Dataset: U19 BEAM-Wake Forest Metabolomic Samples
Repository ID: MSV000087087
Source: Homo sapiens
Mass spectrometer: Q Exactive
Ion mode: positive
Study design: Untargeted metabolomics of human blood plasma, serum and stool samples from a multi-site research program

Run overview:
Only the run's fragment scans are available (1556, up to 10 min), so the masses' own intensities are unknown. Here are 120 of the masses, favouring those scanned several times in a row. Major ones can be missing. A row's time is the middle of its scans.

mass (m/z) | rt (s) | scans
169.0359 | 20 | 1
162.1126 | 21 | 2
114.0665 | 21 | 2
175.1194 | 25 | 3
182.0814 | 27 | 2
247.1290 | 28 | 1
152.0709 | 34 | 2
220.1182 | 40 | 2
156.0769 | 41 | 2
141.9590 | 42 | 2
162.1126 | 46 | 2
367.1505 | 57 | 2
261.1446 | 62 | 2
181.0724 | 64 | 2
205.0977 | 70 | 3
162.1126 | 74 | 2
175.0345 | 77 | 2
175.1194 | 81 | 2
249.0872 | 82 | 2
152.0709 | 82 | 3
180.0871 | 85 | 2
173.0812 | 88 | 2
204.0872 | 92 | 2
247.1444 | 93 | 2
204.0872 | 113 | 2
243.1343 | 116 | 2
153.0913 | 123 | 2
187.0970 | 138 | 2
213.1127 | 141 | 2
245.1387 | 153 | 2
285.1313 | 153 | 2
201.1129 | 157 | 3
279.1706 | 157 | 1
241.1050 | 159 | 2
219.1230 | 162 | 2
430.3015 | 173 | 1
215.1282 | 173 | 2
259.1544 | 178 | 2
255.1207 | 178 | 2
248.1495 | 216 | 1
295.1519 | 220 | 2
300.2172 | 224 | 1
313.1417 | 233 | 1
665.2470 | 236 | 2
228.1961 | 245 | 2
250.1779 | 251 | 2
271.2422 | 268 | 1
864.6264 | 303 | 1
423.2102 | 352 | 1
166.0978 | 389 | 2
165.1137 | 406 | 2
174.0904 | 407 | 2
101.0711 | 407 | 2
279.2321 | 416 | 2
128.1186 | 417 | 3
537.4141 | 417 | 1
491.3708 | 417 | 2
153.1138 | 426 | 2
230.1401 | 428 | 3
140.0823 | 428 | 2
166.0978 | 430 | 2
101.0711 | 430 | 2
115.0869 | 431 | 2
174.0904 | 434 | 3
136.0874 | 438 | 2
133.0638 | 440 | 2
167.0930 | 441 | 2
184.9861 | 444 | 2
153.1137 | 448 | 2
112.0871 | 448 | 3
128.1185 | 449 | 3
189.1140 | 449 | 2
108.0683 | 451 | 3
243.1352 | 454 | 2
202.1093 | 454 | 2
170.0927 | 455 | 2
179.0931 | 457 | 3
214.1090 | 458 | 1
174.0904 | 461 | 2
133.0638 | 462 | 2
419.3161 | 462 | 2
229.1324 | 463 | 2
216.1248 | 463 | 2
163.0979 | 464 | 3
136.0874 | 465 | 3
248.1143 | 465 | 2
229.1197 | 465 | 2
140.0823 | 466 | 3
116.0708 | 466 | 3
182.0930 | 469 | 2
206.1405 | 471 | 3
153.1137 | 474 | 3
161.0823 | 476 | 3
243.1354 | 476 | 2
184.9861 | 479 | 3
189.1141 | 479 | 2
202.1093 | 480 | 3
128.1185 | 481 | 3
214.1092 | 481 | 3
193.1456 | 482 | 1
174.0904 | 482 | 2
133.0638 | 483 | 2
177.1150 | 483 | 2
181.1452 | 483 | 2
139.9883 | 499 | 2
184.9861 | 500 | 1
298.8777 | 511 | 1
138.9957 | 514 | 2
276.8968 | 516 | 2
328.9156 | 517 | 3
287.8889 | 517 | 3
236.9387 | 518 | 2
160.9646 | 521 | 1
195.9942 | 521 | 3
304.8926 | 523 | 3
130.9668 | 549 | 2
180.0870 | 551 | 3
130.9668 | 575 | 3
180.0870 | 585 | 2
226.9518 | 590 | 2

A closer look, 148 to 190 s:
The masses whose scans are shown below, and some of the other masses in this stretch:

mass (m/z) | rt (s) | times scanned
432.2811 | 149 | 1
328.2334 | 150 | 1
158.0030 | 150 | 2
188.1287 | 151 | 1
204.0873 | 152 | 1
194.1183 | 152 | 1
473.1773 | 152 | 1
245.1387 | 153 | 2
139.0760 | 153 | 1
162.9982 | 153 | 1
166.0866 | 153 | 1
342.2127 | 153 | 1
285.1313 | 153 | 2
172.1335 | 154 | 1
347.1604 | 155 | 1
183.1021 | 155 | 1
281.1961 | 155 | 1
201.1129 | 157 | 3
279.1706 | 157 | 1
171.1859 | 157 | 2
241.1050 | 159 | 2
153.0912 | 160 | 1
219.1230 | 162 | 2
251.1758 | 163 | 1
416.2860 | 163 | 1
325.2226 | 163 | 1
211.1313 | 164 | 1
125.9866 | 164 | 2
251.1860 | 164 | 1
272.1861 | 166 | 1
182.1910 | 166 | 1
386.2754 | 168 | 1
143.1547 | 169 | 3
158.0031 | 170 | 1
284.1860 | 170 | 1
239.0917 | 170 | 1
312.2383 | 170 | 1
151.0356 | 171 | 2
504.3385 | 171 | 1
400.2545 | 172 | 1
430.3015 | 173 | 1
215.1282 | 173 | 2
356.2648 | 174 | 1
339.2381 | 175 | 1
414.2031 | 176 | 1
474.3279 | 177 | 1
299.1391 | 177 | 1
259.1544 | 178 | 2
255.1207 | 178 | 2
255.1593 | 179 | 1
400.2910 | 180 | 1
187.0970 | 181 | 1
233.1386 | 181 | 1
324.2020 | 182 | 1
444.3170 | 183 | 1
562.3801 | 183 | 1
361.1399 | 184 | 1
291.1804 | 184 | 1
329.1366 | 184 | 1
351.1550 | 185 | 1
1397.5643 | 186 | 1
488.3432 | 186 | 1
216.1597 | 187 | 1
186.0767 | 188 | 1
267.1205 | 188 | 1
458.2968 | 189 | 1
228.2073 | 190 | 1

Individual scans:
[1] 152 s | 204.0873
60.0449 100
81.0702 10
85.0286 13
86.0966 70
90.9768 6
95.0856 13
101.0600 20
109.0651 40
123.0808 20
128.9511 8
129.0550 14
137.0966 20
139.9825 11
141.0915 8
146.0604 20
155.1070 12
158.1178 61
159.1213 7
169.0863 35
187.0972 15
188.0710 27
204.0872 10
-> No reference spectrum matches. No confident formula. Neutral losses: C2H5NO2 to 129.0550. Small ions: 141.0915 C8H13O2+, 137.0966 C9H13O+, 129.0550 C6H9O3+, 101.0600 C5H9O2+, 86.0966 C5H12N+, 85.0286 C4H5O2+, 60.0449 C2H6NO+. Often a marker: 86.0966 (leucine or isoleucine immonium); isomers are possible.

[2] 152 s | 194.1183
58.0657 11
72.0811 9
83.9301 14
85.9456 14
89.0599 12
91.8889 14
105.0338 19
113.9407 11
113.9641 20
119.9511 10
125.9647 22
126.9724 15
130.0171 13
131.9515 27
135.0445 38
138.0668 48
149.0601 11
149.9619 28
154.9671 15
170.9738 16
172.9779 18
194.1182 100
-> Ion formula C11H16NO2+; adduct and structure open. This scan alone may not settle the call.

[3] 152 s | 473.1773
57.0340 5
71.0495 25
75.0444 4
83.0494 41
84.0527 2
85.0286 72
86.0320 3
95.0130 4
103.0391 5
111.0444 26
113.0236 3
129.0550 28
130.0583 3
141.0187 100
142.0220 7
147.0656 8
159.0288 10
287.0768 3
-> Ion C20H29N2O11+, likely [M+NH4]+ of C20H25NO11; structure open. Estimated probability 0.96.
Annotated peaks:
57.0340: C3H5O+
71.0495: C4H7O+
83.0494: C5H7O+
85.0286: C4H5O2+
95.0130: C5H3O2+
103.0391: C4H7O3+
111.0444: C6H7O2+
129.0550: C6H9O3+
141.0187: C6H5O4+
147.0656: C6H11O4+
159.0288: C6H7O5+

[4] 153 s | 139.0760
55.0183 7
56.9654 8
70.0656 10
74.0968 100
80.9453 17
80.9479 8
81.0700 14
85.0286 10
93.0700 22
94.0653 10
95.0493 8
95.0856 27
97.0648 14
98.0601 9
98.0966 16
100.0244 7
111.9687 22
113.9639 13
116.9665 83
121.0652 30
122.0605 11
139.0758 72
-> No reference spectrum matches. No confident formula. Neutral losses: H2O to 121.0652, C2H2O to 97.0648, CO2 to 95.0856, CH2O2 to 93.0700. Small ions: 121.0652 C8H9O+, 98.0601 C5H8NO+, 97.0648 C6H9O+, 95.0856 C7H11+, 95.0493 C6H7O+, 94.0653 C6H8N+, 93.0700 C7H9+, 85.0286 C4H5O2+, 81.0700 C6H9+, 74.0968 C4H12N+, 70.0656 C4H8N+, 55.0183 C3H3O+.

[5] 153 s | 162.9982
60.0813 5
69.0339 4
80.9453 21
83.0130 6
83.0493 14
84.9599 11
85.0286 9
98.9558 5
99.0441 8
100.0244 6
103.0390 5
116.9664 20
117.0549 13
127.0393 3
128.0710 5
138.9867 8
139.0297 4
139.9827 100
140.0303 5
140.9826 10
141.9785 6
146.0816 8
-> Reads as inorganic or metal-containing ion. Estimated probability 0.80.

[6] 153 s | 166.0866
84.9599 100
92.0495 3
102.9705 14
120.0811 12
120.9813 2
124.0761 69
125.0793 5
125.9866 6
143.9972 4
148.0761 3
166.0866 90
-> Ion formula C9H12NO2+; adduct and structure open.

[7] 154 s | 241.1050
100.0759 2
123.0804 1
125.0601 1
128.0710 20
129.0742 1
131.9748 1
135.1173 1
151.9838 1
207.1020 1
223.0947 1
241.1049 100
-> Ion formula C10H18NaO5+; adduct and structure open. Another ion of the same compound would help confirm this.

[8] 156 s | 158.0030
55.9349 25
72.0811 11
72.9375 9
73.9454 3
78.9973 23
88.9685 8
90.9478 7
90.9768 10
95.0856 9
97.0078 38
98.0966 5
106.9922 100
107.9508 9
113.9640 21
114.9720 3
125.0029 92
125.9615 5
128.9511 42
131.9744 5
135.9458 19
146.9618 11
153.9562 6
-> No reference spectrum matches. No confident formula.

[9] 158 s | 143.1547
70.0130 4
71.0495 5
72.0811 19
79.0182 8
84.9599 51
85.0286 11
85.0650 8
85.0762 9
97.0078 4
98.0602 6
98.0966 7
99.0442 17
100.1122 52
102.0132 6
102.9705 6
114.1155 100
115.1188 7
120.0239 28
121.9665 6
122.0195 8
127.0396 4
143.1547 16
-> Ion C8H19N2+, likely [M+H]+ of C8H18N2; structure open. Estimated probability 0.84.
Annotated peaks:
72.0811: C4H10N+
85.0762: C4H9N2+
98.0966: C6H12N+
100.1122: C6H14N+
143.1547: C8H19N2+ precursor

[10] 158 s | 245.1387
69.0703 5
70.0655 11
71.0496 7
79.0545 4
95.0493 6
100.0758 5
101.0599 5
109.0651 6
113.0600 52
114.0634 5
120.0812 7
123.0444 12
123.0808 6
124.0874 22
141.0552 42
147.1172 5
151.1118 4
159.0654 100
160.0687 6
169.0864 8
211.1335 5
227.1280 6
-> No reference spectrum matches. No confident formula. Small ions: 169.0864 C9H13O3+, 159.0654 C7H11O4+, 141.0552 C7H9O3+, 124.0874 C6H10N3+, 123.0808 C8H11O+, 120.0812 C8H10N+, 113.0600 C6H9O2+, 109.0651 C7H9O+, 101.0599 C5H9O2+, 95.0493 C6H7O+, 71.0496 C4H7O+, 70.0655 C4H8N+, 69.0703 C5H9+.

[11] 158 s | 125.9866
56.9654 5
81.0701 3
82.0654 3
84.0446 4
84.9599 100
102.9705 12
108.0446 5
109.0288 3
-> Probably not a sample metabolite as such: calcium adduct ion, CaC3H4NO2+. Estimated probability 0.65.

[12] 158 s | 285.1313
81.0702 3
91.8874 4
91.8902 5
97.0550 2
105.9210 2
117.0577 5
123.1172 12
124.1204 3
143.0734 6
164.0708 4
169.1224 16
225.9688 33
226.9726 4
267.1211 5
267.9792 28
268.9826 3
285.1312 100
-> Ion formula probably C12H22NaO6+. Another ion of the same compound would help confirm this.

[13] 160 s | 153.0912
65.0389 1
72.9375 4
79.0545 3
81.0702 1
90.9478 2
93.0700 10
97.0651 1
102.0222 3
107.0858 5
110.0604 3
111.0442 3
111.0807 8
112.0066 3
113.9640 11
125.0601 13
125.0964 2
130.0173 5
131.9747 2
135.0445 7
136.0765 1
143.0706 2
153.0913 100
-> Ion C9H13O2+, likely [M+H]+ of C9H12O2; structure open. Estimated probability 0.76.
Possible structures for C9H12O2 [M+H]+ (probability):
2-Propenyl 2,4-hexadienoate, C=CCOC(=O)C=CC=CC (8%)
4-(5-methyl-2-furanyl)-2-butanone, CC(=O)CCc1ccc(C)o1 (3%)
none of these (89%)
Annotated peaks:
65.0389: C5H5+
79.0545: C6H7+
81.0702: C6H9+
93.0700: C7H9+
97.0651: C6H9O+
107.0858: C8H11+
111.0442: C6H7O2+
111.0807: C7H11O+
125.0601: C7H9O2+
125.0964: C8H13O+
153.0913: C9H13O2+ precursor

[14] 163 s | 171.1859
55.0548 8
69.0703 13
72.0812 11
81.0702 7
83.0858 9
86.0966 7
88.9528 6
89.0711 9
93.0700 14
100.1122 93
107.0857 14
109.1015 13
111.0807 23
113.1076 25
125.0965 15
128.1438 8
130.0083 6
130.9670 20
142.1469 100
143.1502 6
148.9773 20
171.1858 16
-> Ion C10H23N2+, likely [M+H]+ of C10H22N2; structure open. Estimated probability 0.85.
Possible structures for C10H22N2 [M+H]+ (probability):
N,N,N',N'-tetraethylethene-1,2-diamine, CCN(C=CN(CC)CC)CC (17%)
none of these (83%)
Annotated peaks:
55.0548: C4H7+
69.0703: C5H9+
72.0812: C4H10N+
81.0702: C6H9+
83.0858: C6H11+
86.0966: C5H12N+
93.0700: C7H9+
100.1122: C6H14N+
113.1076: C6H13N2+
128.1438: C8H18N+
171.1858: C10H23N2+ precursor

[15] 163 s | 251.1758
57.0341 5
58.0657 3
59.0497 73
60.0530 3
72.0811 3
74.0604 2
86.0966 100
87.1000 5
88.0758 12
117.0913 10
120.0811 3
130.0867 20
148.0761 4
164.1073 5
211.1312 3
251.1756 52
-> Ion formula C14H23N2O2+; adduct and structure open. Estimated probability 1.00.
Possible structures for C14H22N2O2 [M+H]+ (probability):
Lidocaine-N-Oxide, CC[N+]([O-])(CC)CC(=O)Nc1c(C)cccc1C (12%)
none of these (88%)
Annotated peaks:
57.0341: C3H5O+
59.0497: C3H7O+
86.0966: C5H12N+
88.0758: C4H10NO+
117.0913: C6H13O2+
130.0867: C6H12NO2+
148.0761: C9H10NO+
164.1073: C10H14NO+
251.1756: C14H23N2O2+ precursor

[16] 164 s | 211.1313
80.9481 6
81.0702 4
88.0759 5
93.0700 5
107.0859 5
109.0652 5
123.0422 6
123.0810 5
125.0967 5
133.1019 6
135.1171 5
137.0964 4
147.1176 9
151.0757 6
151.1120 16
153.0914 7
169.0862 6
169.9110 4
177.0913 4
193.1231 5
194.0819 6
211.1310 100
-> Ion formula probably C10H20NaO3+. This spectrum alone may not be enough to confirm it. Estimated probability 0.69.
Annotated peaks:
81.0702: C6H9+
93.0700: C7H9+
107.0859: C8H11+
109.0652: C7H9O+
123.0422: C5H8NaO2+
123.0810: C8H11O+
125.0967: C8H13O+
133.1019: C10H13+
135.1171: C10H15+
137.0964: C9H13O+
151.1120: C10H15O+
211.1310: C10H20NaO3+ precursor

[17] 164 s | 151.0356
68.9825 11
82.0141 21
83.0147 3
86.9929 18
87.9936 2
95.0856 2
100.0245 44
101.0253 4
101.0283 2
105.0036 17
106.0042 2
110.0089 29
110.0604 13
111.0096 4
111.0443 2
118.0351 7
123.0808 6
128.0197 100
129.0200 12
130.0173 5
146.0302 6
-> Probably not a sample metabolite as such: magnesium adduct ion, MgC5H7N2O2+. Estimated probability 0.79.

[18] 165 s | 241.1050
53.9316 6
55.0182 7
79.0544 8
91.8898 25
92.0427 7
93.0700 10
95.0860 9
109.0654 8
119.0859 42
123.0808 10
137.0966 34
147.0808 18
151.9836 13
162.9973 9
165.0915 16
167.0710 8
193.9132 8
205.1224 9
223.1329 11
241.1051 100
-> [M+Na]+ of C10H18O5; a weak lead is 4-hydroxydecanedioic acid, O=C(O)CCCCCC(O)CCC(=O)O or something close to it. Estimated probability 0.64. Likely class: Hydroxy acids and derivatives. Another ion of the same compound would help confirm this.
Annotated peaks:
55.0182: C3H3O+
79.0544: C6H7+
93.0700: C7H9+
95.0860: C7H11+
109.0654: C7H9O+
119.0859: C9H11+
123.0808: C8H11O+
137.0966: C9H13O+
147.0808: C10H11O+
165.0915: C10H13O2+
167.0710: C9H11O3+
241.1051: C10H18NaO5+ precursor

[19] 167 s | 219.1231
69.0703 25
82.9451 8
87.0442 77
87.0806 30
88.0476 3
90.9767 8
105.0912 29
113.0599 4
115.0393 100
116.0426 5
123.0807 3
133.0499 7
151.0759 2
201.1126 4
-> Elutes with scan 18, and the two masses fit one molecule, C10H18O5, as [M+Na]+ there and [M+H]+ here. Going by this scan only: [M+H]+ of C10H18O5; best candidate, uncertain: neopentyl glycol glutarate, CC(C)(CO)COC(=O)CCCC(=O)O. Estimated probability 0.63.
Possible structures for C10H18O5 [M+H]+ (probability):
neopentyl glycol glutarate, CC(C)(CO)COC(=O)CCCC(=O)O (63%)
5-(5-hydroxypentoxy)-5-oxopentanoic acid, O=C(O)CCCC(=O)OCCCCCO (4%)
none of these (33%)
Annotated peaks:
69.0703: C5H9+
87.0442: C4H7O2+
87.0806: C5H11O+
105.0912: C5H13O2+
115.0393: C5H7O3+
133.0499: C5H9O4+
201.1126: C10H17O4+

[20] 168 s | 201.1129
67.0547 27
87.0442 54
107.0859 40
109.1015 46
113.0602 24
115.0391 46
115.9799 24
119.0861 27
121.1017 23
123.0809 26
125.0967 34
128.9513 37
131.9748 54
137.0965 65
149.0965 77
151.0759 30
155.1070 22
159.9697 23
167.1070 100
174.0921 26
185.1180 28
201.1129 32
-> Ion formula probably C10H17O4+. Estimated probability 0.69.
Annotated peaks:
67.0547: C5H7+
87.0442: C4H7O2+
107.0859: C8H11+
109.1015: C8H13+
113.0602: C6H9O2+
115.0391: C5H7O3+
119.0861: C9H11+
121.1017: C9H13+
123.0809: C8H11O+
125.0967: C8H13O+
137.0965: C9H13O+
151.0759: C9H11O2+
155.1070: C9H15O2+
201.1129: C10H17O4+ precursor

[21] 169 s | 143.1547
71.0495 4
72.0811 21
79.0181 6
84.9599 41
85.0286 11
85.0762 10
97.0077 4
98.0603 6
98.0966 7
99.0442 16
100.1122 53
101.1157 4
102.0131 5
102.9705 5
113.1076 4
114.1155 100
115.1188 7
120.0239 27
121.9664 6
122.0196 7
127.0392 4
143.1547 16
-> Ion C8H19N2+, likely [M+H]+ of C8H18N2; structure open. Estimated probability 0.85.
Annotated peaks:
72.0811: C4H10N+
85.0762: C4H9N2+
98.0966: C6H12N+
100.1122: C6H14N+
143.1547: C8H19N2+ precursor

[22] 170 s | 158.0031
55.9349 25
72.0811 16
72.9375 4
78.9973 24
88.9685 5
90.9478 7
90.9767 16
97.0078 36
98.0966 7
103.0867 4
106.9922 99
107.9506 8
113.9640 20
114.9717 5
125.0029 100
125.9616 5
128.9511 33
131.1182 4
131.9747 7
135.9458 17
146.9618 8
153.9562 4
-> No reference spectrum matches. No confident formula.

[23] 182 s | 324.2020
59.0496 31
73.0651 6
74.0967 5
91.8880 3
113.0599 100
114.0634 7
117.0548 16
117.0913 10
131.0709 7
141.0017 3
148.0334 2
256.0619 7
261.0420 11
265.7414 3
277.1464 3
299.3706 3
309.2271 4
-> Ion C14H30NO7+, likely [M+NH4]+ of C14H26O7; structure open. Estimated probability 0.95.
Annotated peaks:
59.0496: C3H7O+
73.0651: C4H9O+
113.0599: C6H9O2+
117.0548: C5H9O3+
117.0913: C6H13O2+
131.0709: C6H11O3+

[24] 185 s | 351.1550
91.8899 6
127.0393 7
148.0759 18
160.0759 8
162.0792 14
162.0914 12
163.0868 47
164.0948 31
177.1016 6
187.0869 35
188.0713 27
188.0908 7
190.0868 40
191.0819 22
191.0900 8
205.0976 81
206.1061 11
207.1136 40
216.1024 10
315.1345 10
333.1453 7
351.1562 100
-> Ion formula probably C17H23N2O6+. Another ion of the same compound would help confirm this. Estimated probability 0.73.
Annotated peaks:
127.0393: C6H7O3+
148.0759: C9H10NO+
160.0759: C10H10NO+
162.0792: C9H10N2O+•
162.0914: C10H12NO+
163.0868: C9H11N2O+
164.0948: C9H12N2O+•
187.0869: C11H11N2O+
188.0713: C11H10NO2+
190.0868: C11H12NO2+
191.0819: C10H11N2O2+
205.0976: C11H13N2O2+
206.1061: C11H14N2O2+•
207.1136: C11H15N2O2+
216.1024: C13H14NO2+
315.1345: C17H19N2O4+
333.1453: C17H21N2O5+
351.1562: C17H23N2O6+ precursor

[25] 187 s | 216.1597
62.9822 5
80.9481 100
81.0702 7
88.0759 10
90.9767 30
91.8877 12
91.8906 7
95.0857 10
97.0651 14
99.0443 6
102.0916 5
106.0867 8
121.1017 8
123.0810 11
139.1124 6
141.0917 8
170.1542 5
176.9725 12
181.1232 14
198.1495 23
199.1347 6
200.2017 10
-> Ion formula C11H22NO3+; adduct and structure open. Some main peaks are unassigned, so the spectrum may be mixed.

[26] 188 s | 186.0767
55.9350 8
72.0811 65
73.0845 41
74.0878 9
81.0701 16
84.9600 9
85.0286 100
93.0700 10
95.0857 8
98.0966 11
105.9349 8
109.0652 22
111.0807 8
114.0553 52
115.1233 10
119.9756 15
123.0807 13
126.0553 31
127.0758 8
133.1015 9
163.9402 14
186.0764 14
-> Ion formula probably C8H12NO4+. This spectrum alone may not be enough to confirm it. Estimated probability 0.65.
Annotated peaks:
72.0811: C4H10N+
81.0701: C6H9+
85.0286: C4H5O2+
93.0700: C7H9+
95.0857: C7H11+
98.0966: C6H12N+
109.0652: C7H9O+
111.0807: C7H11O+
114.0553: C5H8NO2+
126.0553: C6H8NO2+
127.0758: C7H11O2+
186.0764: C8H12NO4+ precursor

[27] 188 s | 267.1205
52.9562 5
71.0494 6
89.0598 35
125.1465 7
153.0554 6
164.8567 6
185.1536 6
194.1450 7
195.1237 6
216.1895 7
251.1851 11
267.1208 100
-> Ion C12H20NaO5+, likely [M+Na]+ of C12H20O5; structure open. This scan alone may not settle the call. Estimated probability 0.81.
Annotated peaks:
71.0494: C4H7O+
89.0598: C4H9O2+
153.0554: C8H9O3+
195.1237: C8H19O5+
267.1208: C12H20NaO5+ precursor

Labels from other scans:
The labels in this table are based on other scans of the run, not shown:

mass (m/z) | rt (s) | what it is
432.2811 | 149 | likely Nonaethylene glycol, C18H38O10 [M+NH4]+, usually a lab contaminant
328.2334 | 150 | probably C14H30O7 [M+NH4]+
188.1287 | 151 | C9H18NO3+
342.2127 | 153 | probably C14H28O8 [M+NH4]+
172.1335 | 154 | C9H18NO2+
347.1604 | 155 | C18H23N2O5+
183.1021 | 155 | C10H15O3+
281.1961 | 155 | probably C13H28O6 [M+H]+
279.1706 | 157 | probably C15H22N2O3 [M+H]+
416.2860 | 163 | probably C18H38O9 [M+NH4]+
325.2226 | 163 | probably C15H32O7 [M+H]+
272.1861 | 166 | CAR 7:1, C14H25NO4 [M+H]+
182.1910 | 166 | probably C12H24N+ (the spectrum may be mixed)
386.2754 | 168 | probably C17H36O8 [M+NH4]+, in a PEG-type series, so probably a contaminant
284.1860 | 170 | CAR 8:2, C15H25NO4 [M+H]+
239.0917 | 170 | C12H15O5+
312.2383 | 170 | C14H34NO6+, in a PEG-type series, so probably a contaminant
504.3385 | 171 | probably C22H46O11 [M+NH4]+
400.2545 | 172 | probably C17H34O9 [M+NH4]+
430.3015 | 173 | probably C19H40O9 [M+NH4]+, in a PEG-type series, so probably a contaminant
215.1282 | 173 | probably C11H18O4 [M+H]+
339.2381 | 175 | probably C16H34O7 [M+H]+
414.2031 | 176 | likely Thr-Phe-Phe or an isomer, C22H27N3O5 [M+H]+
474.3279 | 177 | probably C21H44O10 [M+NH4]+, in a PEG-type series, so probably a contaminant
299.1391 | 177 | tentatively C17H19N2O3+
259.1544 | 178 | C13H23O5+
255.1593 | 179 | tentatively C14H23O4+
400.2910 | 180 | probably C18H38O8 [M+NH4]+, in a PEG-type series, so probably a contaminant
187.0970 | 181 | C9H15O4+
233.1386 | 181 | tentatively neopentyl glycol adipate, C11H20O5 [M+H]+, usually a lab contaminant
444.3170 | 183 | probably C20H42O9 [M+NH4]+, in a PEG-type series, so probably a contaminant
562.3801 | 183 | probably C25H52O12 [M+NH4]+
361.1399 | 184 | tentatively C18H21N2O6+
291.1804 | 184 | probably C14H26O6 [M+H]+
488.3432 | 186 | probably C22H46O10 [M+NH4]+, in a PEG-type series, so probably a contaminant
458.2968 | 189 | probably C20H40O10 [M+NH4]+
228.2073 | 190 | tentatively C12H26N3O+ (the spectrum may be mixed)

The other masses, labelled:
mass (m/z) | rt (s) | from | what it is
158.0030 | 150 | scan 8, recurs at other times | unlabelled (perhaps background, or a peak's tail)
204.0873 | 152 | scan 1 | unlabelled
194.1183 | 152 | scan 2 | probably C11H16NO2+
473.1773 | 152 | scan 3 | probably C20H25NO11 [M+NH4]+
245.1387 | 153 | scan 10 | unlabelled
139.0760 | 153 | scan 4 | unlabelled
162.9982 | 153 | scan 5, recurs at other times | probably an inorganic or metal-containing ion (perhaps background, or a peak's tail)
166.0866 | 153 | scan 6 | probably C9H12NO2+
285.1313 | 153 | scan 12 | tentatively C12H22NaO6+
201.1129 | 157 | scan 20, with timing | probably [M+H-H2O]+ of the molecule that gives 219.1230 (tentatively neopentyl glycol glutarate)
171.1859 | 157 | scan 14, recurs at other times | probably C10H22N2 [M+H]+ (perhaps background, or a peak's tail)
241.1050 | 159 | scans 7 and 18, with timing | tentatively 4-hydroxydecanedioic acid or an isomer, C10H18O5 [M+Na]+, though it may just be [M+Na]+ of the molecule that gives 219.1230 (tentatively neopentyl glycol glutarate)
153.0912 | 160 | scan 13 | probably C9H12O2 [M+H]+
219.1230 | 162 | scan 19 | tentatively neopentyl glycol glutarate, C10H18O5 [M+H]+
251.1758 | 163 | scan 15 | C14H23N2O2+
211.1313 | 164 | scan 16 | tentatively C10H20NaO3+
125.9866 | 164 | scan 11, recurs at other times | probably a calcium adduct ion (perhaps background, or a peak's tail)
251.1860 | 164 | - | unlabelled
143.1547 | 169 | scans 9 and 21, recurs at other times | probably C8H18N2 [M+H]+ (perhaps background, or a peak's tail)
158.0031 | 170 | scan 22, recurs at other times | unlabelled (perhaps background, or a peak's tail)
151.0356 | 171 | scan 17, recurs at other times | probably a magnesium adduct ion (perhaps background, or a peak's tail)
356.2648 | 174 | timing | probably [M+NH4]+ of the molecule that gives 339.2381 (C16H34O7)
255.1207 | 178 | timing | probably [M+Na]+ of the molecule that gives 233.1386 (tentatively neopentyl glycol adipate), usually a lab contaminant
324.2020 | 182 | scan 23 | probably C14H26O7 [M+NH4]+
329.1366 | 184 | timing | probably [M+K]+ of the molecule that gives 291.1804 (C14H26O6)
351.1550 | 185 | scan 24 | tentatively C17H23N2O6+
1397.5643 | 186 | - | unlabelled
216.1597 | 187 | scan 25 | probably C11H22NO3+ (the spectrum may be mixed)
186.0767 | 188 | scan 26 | tentatively C8H12NO4+
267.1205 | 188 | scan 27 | probably C12H20O5 [M+Na]+

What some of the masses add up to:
- At 162 s, 2 masses probably come from one molecule, tentatively neopentyl glycol glutarate (C10H18O5): 219.1230 [M+H]+ and 201.1129 [M+H-H2O]+.
- At 175 s, 2 masses probably come from one molecule, C16H34O7: 339.2381 [M+H]+ and 356.2648 [M+NH4]+.
- At 181 s, 2 masses probably come from one molecule, tentatively neopentyl glycol adipate (C11H20O5), usually a lab contaminant: 233.1386 [M+H]+ and 255.1207 [M+Na]+.
- At 184 s, 2 masses probably come from one molecule, C14H26O6: 291.1804 [M+H]+ and 329.1366 [M+K]+.